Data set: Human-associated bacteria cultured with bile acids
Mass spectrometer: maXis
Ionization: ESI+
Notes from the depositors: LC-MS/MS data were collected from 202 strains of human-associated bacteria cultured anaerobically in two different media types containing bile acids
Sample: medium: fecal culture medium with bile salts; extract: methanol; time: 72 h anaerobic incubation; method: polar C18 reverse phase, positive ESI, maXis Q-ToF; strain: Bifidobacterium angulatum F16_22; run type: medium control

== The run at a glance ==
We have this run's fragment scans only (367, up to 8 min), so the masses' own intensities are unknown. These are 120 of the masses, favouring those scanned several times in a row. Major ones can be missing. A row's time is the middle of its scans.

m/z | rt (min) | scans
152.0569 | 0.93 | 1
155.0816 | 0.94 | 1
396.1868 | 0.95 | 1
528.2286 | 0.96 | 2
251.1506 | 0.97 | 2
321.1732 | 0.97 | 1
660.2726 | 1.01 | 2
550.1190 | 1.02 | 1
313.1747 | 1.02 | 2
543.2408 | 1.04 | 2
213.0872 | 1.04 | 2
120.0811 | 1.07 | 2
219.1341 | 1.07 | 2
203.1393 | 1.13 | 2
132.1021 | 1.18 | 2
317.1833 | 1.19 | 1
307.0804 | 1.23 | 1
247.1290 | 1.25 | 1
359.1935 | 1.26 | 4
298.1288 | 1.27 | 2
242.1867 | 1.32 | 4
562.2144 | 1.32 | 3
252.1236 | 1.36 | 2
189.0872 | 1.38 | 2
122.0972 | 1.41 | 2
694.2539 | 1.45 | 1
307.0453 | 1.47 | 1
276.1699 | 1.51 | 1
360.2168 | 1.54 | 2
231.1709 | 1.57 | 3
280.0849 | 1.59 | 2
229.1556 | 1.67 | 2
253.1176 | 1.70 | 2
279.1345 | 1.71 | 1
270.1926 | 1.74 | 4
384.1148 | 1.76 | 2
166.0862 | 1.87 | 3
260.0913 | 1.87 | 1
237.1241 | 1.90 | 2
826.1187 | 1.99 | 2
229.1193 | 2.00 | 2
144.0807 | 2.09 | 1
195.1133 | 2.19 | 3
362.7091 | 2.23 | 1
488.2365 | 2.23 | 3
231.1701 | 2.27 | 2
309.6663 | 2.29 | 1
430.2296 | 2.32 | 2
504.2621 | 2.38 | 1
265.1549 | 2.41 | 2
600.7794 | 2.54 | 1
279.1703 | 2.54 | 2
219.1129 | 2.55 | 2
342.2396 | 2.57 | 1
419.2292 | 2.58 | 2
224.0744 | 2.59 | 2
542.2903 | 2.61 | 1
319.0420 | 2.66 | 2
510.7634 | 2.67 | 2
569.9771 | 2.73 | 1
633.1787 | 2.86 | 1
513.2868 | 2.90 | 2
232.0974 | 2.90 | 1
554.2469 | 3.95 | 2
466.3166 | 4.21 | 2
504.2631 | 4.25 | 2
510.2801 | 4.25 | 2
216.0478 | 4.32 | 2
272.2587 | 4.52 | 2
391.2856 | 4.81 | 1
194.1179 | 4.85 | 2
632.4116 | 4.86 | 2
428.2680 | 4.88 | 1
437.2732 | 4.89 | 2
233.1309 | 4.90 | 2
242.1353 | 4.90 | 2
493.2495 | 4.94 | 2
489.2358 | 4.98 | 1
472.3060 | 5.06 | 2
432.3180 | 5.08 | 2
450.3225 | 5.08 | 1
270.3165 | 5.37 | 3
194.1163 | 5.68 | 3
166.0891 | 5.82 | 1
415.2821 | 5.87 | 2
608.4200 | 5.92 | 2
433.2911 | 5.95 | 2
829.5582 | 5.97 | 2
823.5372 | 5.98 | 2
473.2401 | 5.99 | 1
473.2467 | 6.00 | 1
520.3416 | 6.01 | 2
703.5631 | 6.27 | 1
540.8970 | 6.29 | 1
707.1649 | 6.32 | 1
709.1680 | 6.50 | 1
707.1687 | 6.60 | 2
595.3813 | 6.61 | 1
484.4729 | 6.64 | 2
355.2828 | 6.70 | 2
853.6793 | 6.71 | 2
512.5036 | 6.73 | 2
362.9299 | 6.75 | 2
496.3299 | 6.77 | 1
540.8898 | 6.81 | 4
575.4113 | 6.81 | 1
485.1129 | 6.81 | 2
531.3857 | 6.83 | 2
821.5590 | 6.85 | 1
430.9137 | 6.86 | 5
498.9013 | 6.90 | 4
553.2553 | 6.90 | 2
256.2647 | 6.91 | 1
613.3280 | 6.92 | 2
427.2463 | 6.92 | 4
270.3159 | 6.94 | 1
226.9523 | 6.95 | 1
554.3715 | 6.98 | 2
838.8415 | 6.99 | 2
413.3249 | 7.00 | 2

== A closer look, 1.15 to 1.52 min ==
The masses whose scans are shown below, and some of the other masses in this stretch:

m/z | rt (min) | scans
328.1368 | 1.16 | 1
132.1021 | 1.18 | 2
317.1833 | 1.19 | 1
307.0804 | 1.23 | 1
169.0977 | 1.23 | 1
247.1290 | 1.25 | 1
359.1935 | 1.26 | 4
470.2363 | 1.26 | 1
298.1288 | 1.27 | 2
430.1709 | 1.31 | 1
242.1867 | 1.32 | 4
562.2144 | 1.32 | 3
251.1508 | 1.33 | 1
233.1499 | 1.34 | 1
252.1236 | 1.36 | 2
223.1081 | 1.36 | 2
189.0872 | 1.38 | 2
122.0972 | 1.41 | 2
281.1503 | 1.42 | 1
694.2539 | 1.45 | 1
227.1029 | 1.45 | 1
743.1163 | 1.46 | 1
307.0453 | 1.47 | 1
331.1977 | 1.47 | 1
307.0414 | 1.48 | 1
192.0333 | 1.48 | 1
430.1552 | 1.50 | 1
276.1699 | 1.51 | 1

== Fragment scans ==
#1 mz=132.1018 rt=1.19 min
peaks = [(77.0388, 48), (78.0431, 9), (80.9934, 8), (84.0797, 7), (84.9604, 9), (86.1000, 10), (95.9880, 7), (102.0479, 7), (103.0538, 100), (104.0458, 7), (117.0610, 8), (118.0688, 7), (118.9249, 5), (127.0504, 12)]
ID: Ion formula probably C6H14NO2+. Much of the strong signal is not assigned to this ion.

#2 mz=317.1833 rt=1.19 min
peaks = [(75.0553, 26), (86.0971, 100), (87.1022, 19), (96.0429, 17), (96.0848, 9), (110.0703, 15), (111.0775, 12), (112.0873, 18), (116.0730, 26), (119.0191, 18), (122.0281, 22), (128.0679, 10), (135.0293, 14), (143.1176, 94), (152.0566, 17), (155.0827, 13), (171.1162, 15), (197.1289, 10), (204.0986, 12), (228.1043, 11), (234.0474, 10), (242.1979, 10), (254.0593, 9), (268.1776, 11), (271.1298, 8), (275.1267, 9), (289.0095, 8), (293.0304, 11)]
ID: C13H25N4O5+; most likely C13H24N4O5 as [M+H]+. No structure assigned. This scan alone may not settle the call.
Candidates for C13H24N4O5 [M+H]+, with the chance of each:
  Gly-Leu-Gln, CC(C)CC(NC(=O)CN)C(=O)NC(CCC(N)=O)C(=O)O (0.12)
  Gly-Ile-Gln, CCC(C)C(NC(=O)CN)C(=O)NC(CCC(N)=O)C(=O)O (0.09)
  not listed (0.79)
Peaks:
  75.0553 C2H7N2O+
  86.0971 C5H12N+
  110.0703 C5H8N3+
  112.0873 C5H10N3+
  143.1176 C7H15N2O+
  197.1289 C10H17N2O2+
  204.0986 C7H14N3O4+
  271.1298 C12H19N2O5+ loss of CH6N2

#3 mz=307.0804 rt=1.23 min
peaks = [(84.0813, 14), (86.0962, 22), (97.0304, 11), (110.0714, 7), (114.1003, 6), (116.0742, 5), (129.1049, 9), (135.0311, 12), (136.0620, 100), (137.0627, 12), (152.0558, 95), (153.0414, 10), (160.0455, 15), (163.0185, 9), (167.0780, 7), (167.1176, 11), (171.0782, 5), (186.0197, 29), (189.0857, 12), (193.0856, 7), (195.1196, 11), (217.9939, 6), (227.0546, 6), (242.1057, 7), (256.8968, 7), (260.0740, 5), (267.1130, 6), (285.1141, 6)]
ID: Fragments with one fitting formula: 86.0962 C5H12N+, 84.0813 C5H10N+. No confident formula. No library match.

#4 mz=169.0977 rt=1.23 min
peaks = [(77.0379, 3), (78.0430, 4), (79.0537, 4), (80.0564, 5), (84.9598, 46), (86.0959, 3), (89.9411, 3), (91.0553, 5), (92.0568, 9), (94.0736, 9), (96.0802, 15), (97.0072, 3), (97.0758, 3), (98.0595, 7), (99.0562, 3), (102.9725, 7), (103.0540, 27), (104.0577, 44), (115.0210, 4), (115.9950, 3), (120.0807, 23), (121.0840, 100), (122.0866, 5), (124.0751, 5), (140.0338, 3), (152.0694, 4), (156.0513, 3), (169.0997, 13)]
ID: Ion formula probably C8H13N2O2+. Much of the strong signal is not assigned to this ion.

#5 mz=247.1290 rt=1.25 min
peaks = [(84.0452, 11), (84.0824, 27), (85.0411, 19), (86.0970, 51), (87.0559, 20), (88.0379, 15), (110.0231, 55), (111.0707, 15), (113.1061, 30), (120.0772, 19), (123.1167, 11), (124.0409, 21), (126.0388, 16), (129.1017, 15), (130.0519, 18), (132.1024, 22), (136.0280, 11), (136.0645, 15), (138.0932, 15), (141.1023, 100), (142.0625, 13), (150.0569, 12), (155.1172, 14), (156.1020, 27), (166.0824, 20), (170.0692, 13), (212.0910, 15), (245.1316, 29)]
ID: C10H19N2O5+; most likely C10H18N2O5 as [M+H]+. No structure assigned.
Candidates for C10H18N2O5 [M+H]+, with the chance of each:
  aspartylleucine, CC(C)CC(NC(=O)C(N)CC(=O)O)C(=O)O (0.23)
  Asp-Ile, CCC(C)C(NC(=O)C(N)CC(=O)O)C(=O)O (0.06)
  2-[(2-amino-3-carboxypropanoyl)amino]hexanoic acid, CCCCC(NC(=O)C(N)CC(=O)O)C(=O)O (0.04)
  not listed (0.67)
Peaks:
  84.0452 C4H6NO+
  86.0970 C5H12N+
  87.0559 C3H7N2O+
  110.0231 C5H4NO2+
  123.1167 C9H15+
  126.0388 C2H8NO5+
  129.1017 C6H13N2O+
  130.0519 C8H6N2+•
  132.1024 C6H14NO2+
  141.1023 C7H13N2O+
  155.1172 C8H15N2O+ loss of C2H4O4
  156.1020 C8H14NO2+ loss of C2H5NO3
  170.0692 C7H10N2O3+•
  212.0910 C10H14NO4+ loss of H2O + NH3

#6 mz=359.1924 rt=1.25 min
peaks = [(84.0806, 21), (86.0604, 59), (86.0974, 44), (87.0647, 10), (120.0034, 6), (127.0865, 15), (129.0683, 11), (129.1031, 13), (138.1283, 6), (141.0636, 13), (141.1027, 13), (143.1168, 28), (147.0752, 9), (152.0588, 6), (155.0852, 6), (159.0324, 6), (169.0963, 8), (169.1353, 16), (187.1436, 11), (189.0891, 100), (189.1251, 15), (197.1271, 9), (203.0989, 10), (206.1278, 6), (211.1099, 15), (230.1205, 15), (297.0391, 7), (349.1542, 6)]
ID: Ion formula probably C15H27N4O6+. This scan alone may not settle the call.
Candidates for C15H26N4O6 [M+H]+, with the chance of each:
  CCC(C)C(NC(=O)CNC(=O)CNC(=O)C(C)NC(C)=O)C(=O)O (in silico) (0.08)
  COC(=O)C(C)NC(=O)C(C)NC(=O)C(C)NC(=O)C(C)NC(C)=O (0.03)
  not listed (0.89)
Peaks:
  84.0806 C5H10N+
  86.0604 C4H8NO+
  86.0974 C5H12N+
  127.0865 C6H11N2O+
  129.1031 C6H13N2O+
  138.1283 C9H16N+
  141.1027 C7H13N2O+
  155.0852 C12H11+
  169.0963 C8H13N2O2+
  187.1436 C9H19N2O2+
  189.0891 C10H11N3O+•
  189.1251 C11H15N3+•
  206.1278 C11H16N3O+
  211.1099 C13H13N3+•

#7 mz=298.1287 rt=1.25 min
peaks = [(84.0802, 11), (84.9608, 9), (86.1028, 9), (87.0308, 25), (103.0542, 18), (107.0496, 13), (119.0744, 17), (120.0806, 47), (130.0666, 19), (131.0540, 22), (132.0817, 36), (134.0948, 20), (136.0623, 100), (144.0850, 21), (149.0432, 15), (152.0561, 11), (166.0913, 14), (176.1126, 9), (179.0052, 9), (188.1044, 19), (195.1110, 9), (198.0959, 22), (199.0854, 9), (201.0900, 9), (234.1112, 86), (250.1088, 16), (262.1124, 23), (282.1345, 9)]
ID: C14H20NO6+; most likely C14H19NO6 as [M+H]+. No structure assigned. This scan alone may not settle the call.
Candidates for C14H19NO6 [M+H]+, with the chance of each:
  O=C(O)C(Cc1ccccc1)NCC(=O)C(O)C(O)CO (0.16)
  O=C(O)C(Cc1ccccc1)NCC1(O)OCC(O)C1O (0.12)
  not listed (0.72)
Peaks:
  84.0802 C5H10N+
  103.0542 C8H7+
  107.0496 C7H7O+
  120.0806 C8H10N+
  132.0817 C9H10N+
  152.0561 C4H10NO5+
  201.0900 C13H13O2+
  234.1112 C13H16NO3+ loss of CH2O2 + H2O
  250.1088 C13H16NO4+ loss of CH4O2

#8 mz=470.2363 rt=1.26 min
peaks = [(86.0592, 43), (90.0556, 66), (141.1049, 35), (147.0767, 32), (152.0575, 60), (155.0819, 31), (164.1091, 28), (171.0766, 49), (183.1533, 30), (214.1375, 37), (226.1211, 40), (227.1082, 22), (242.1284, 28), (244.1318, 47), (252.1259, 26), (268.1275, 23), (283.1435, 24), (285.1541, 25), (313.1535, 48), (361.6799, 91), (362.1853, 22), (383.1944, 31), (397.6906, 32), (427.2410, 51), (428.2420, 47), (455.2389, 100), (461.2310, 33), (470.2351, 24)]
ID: Fragments with one fitting formula: 90.0556 C3H8NO2+, 86.0592 C4H8NO+. No confident formula. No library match.

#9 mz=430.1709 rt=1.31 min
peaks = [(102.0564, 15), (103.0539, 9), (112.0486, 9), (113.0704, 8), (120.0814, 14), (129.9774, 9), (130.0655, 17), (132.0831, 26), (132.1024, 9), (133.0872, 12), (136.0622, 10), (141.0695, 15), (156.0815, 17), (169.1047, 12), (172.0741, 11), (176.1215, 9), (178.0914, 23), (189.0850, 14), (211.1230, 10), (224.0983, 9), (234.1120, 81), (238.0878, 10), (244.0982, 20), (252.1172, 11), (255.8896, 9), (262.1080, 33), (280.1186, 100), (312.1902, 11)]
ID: C19H28NO10+; most likely C19H27NO10 as [M+H]+. No structure assigned. This scan alone may not settle the call.
Peaks:
  103.0539 C8H7+
  120.0814 C8H10N+
  129.9774 C3NO5+
  130.0655 C9H8N+
  132.1024 C6H14NO2+
  141.0695 C11H9+
  156.0815 C11H10N+
  234.1120 C13H16NO3+
  262.1080 C14H16NO4+
  280.1186 C14H18NO5+

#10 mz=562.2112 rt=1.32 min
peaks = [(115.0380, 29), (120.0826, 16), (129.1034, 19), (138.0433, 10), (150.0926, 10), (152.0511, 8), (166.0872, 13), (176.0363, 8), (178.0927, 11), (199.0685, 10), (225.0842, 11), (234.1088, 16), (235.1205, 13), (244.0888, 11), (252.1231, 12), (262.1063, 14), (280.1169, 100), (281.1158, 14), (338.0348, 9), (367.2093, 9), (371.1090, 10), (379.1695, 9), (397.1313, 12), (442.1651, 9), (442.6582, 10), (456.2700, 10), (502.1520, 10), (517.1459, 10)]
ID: Ion formula probably C24H36NO14+. This scan alone may not settle the call.
Peaks:
  115.0380 C5H7O3+
  166.0872 C9H12NO2+
  235.1205 C13H17NO3+•
  244.0888 C18H12O+•
  252.1231 C13H18NO4+
  262.1063 C14H16NO4+
  280.1169 C14H18NO5+
  281.1158 C18H17O3+
  338.0348 C10H12NO12+
  367.2093 C20H31O6+

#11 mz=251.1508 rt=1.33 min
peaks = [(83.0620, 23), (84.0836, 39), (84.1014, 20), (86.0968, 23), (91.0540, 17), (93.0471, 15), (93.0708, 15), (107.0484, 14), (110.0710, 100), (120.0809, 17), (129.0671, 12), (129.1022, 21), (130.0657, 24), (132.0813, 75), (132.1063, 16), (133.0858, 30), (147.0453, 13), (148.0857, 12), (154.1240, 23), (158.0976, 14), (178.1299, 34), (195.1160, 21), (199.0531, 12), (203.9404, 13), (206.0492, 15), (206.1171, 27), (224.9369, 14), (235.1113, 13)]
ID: Ion formula probably C12H19N4O2+. This scan alone may not settle the call.

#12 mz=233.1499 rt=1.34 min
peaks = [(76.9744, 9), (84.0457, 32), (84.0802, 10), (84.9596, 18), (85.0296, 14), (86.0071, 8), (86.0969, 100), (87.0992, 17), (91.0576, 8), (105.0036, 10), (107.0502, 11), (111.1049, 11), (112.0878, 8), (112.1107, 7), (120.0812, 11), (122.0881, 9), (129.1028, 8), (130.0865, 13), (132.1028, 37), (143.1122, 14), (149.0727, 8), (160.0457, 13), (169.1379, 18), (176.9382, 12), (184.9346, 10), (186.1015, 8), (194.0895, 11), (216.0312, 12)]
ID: C10H21N2O4+; most likely C10H20N2O4 as [M+H]+. No structure assigned.
Peaks:
  84.0802 C5H10N+
  86.0969 C5H12N+
  120.0812 C8H10N+
  129.1028 C6H13N2O+
  130.0865 C6H12NO2+
  132.1028 C6H14NO2+

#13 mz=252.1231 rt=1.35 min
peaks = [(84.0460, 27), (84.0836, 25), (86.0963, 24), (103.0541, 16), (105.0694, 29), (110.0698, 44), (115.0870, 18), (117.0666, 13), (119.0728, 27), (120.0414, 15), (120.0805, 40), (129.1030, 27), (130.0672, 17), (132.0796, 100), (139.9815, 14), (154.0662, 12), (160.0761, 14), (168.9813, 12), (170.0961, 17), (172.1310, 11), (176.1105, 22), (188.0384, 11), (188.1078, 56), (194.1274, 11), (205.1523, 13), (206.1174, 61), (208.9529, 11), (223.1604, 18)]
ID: C13H18NO4+; most likely C13H17NO4 as [M+H]+. No structure assigned.

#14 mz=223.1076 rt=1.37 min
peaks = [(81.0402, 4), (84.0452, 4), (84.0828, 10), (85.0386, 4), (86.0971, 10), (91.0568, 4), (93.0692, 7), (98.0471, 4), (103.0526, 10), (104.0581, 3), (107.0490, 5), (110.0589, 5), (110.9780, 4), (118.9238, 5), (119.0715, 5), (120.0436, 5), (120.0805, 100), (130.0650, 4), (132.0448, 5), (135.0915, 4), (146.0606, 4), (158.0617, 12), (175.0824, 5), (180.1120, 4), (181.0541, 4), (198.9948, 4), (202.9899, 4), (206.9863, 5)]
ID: C11H15N2O3+; most likely C11H14N2O3 as [M+H]+. No structure assigned.
Peaks:
  86.0971 C5H12N+
  93.0692 C7H9+
  107.0490 C7H7O+
  120.0436 C7H6NO+
  120.0805 C8H10N+
  130.0650 C9H8N+ loss of C2H7NO3
  132.0448 C8H6NO+ loss of C3H9NO2

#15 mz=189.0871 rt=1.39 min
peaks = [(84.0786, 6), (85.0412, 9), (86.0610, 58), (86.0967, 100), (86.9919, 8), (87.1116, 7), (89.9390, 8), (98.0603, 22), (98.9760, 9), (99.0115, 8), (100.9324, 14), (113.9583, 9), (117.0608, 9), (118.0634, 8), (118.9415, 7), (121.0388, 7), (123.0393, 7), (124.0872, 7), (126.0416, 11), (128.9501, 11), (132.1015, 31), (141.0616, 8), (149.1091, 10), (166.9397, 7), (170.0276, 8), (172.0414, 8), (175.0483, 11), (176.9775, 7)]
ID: C7H13N2O4+; most likely C7H12N2O4 as [M+H]+. No structure assigned.
Peaks:
  86.0610 C4H8NO+
  86.0967 C5H12N+
  98.0603 C5H8NO+ loss of C2H5NO3
  121.0388 C6H5N2O+
  123.0393 C2H7N2O4+ loss of C5H6
  126.0416 C5H6N2O2+•

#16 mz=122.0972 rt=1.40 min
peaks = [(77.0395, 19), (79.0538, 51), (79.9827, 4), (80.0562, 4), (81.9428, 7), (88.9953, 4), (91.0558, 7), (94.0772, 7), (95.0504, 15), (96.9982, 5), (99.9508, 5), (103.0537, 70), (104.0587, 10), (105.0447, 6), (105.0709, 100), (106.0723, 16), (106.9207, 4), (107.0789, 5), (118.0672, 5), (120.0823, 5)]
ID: Ion formula probably C8H12N+. This scan alone may not settle the call.

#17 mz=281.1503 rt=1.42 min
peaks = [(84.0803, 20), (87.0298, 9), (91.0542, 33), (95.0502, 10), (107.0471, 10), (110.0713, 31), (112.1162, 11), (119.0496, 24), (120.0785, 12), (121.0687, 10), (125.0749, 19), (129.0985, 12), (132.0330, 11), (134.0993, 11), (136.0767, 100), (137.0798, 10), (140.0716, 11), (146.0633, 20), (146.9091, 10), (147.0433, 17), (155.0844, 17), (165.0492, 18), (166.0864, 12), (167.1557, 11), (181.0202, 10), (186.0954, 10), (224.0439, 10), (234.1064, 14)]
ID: C14H21N2O4+; most likely C14H20N2O4 as [M+H]+. No structure assigned.

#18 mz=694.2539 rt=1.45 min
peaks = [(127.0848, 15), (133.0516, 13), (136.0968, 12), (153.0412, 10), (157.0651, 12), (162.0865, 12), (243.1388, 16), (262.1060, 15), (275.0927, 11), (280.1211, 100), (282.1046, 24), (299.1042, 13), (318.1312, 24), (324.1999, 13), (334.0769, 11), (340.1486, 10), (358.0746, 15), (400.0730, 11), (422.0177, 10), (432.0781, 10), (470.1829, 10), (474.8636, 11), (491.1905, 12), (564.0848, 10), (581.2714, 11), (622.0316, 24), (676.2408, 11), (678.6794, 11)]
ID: Ion formula probably C29H44NO18+. This scan alone may not settle the call.

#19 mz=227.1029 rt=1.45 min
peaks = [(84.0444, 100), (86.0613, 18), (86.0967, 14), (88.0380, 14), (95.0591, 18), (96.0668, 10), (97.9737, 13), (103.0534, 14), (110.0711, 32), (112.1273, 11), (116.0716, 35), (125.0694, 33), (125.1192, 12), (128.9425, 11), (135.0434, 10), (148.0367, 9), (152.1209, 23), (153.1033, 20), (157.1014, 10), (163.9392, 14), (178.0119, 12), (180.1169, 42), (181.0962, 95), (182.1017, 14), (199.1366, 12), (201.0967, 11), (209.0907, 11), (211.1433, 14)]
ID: Ion formula C10H15N2O4+; adduct and structure open.

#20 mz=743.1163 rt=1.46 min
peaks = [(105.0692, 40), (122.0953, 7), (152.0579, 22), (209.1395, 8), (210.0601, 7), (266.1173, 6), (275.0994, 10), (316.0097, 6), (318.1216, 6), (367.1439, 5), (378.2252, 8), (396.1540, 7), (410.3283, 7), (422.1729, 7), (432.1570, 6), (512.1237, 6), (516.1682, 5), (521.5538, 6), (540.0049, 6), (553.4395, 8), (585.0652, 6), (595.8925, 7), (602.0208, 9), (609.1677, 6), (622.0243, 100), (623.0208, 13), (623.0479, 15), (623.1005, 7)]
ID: Fragments with one fitting formula: 105.0692 C8H9+. No confident formula. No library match.

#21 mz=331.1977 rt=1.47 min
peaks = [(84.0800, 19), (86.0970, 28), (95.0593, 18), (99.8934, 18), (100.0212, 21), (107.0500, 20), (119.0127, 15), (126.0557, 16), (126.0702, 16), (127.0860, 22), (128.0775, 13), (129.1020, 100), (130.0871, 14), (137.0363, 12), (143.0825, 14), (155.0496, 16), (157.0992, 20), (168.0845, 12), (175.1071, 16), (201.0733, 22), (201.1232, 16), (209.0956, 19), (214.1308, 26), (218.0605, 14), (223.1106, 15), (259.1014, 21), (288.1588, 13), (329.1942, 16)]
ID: Ion formula probably C14H27N4O5+.
Peaks:
  84.0800 C5H10N+
  86.0970 C5H12N+
  107.0500 C7H7O+
  126.0557 C6H8NO2+
  127.0860 C6H11N2O+
  129.1020 C6H13N2O+
  130.0871 C6H12NO2+
  155.0496 C11H7O+
  175.1071 C7H15N2O3+
  201.0733 C7H11N3O4+•
  201.1232 C9H17N2O3+

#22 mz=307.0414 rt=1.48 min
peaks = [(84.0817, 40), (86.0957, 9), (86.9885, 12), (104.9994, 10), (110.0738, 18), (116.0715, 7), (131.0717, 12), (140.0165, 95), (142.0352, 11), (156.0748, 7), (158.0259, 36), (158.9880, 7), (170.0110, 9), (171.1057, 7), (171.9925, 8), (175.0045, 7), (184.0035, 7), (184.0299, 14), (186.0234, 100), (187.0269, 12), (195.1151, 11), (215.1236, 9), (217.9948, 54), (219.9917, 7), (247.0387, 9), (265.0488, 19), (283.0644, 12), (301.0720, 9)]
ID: Ion formula probably C10H15N2O5S2+.

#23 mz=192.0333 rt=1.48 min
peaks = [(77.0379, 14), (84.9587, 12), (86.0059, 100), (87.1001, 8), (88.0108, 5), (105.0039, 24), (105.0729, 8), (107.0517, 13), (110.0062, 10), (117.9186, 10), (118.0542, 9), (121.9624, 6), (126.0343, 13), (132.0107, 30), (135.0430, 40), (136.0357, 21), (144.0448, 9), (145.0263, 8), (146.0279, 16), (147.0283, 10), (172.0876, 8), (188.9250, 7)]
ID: Ion formula probably C6H10NO4S+. This scan alone may not settle the call.
Peaks:
  77.0379 C6H5+
  86.0059 C3H4NS+
  110.0062 C5H4NS+
  132.0107 C4H6NO2S+ loss of C2H4O2
  146.0279 C5H8NO2S+ loss of CH2O2

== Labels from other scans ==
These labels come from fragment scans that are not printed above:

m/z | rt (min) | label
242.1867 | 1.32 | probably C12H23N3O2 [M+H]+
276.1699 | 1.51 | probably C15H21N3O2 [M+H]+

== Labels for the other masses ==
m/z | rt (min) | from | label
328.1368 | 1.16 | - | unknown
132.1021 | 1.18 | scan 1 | tentatively C6H14NO2+ (the spectrum may be mixed)
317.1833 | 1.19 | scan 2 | probably C13H24N4O5 [M+H]+
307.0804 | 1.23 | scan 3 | unknown
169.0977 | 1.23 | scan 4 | tentatively C8H13N2O2+ (the spectrum may be mixed)
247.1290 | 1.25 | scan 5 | probably C10H18N2O5 [M+H]+
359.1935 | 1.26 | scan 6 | tentatively C15H27N4O6+
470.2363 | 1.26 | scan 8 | unknown
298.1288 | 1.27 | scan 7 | probably C14H19NO6 [M+H]+
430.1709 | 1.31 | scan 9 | probably C19H27NO10 [M+H]+
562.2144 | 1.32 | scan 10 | tentatively C24H36NO14+
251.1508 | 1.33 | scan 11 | tentatively C12H19N4O2+
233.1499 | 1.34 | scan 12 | probably C10H20N2O4 [M+H]+
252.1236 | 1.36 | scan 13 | probably C13H17NO4 [M+H]+
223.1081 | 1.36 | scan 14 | probably C11H14N2O3 [M+H]+
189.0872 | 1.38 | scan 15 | probably C7H12N2O4 [M+H]+
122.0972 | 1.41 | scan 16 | tentatively C8H12N+
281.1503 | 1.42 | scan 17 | probably C14H20N2O4 [M+H]+
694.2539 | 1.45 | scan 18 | tentatively C29H44NO18+
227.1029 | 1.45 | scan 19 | probably C10H15N2O4+
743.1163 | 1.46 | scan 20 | unknown
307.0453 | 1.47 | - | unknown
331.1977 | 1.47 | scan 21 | tentatively C14H27N4O5+
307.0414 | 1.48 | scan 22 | tentatively C10H15N2O5S2+
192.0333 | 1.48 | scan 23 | tentatively C6H10NO4S+
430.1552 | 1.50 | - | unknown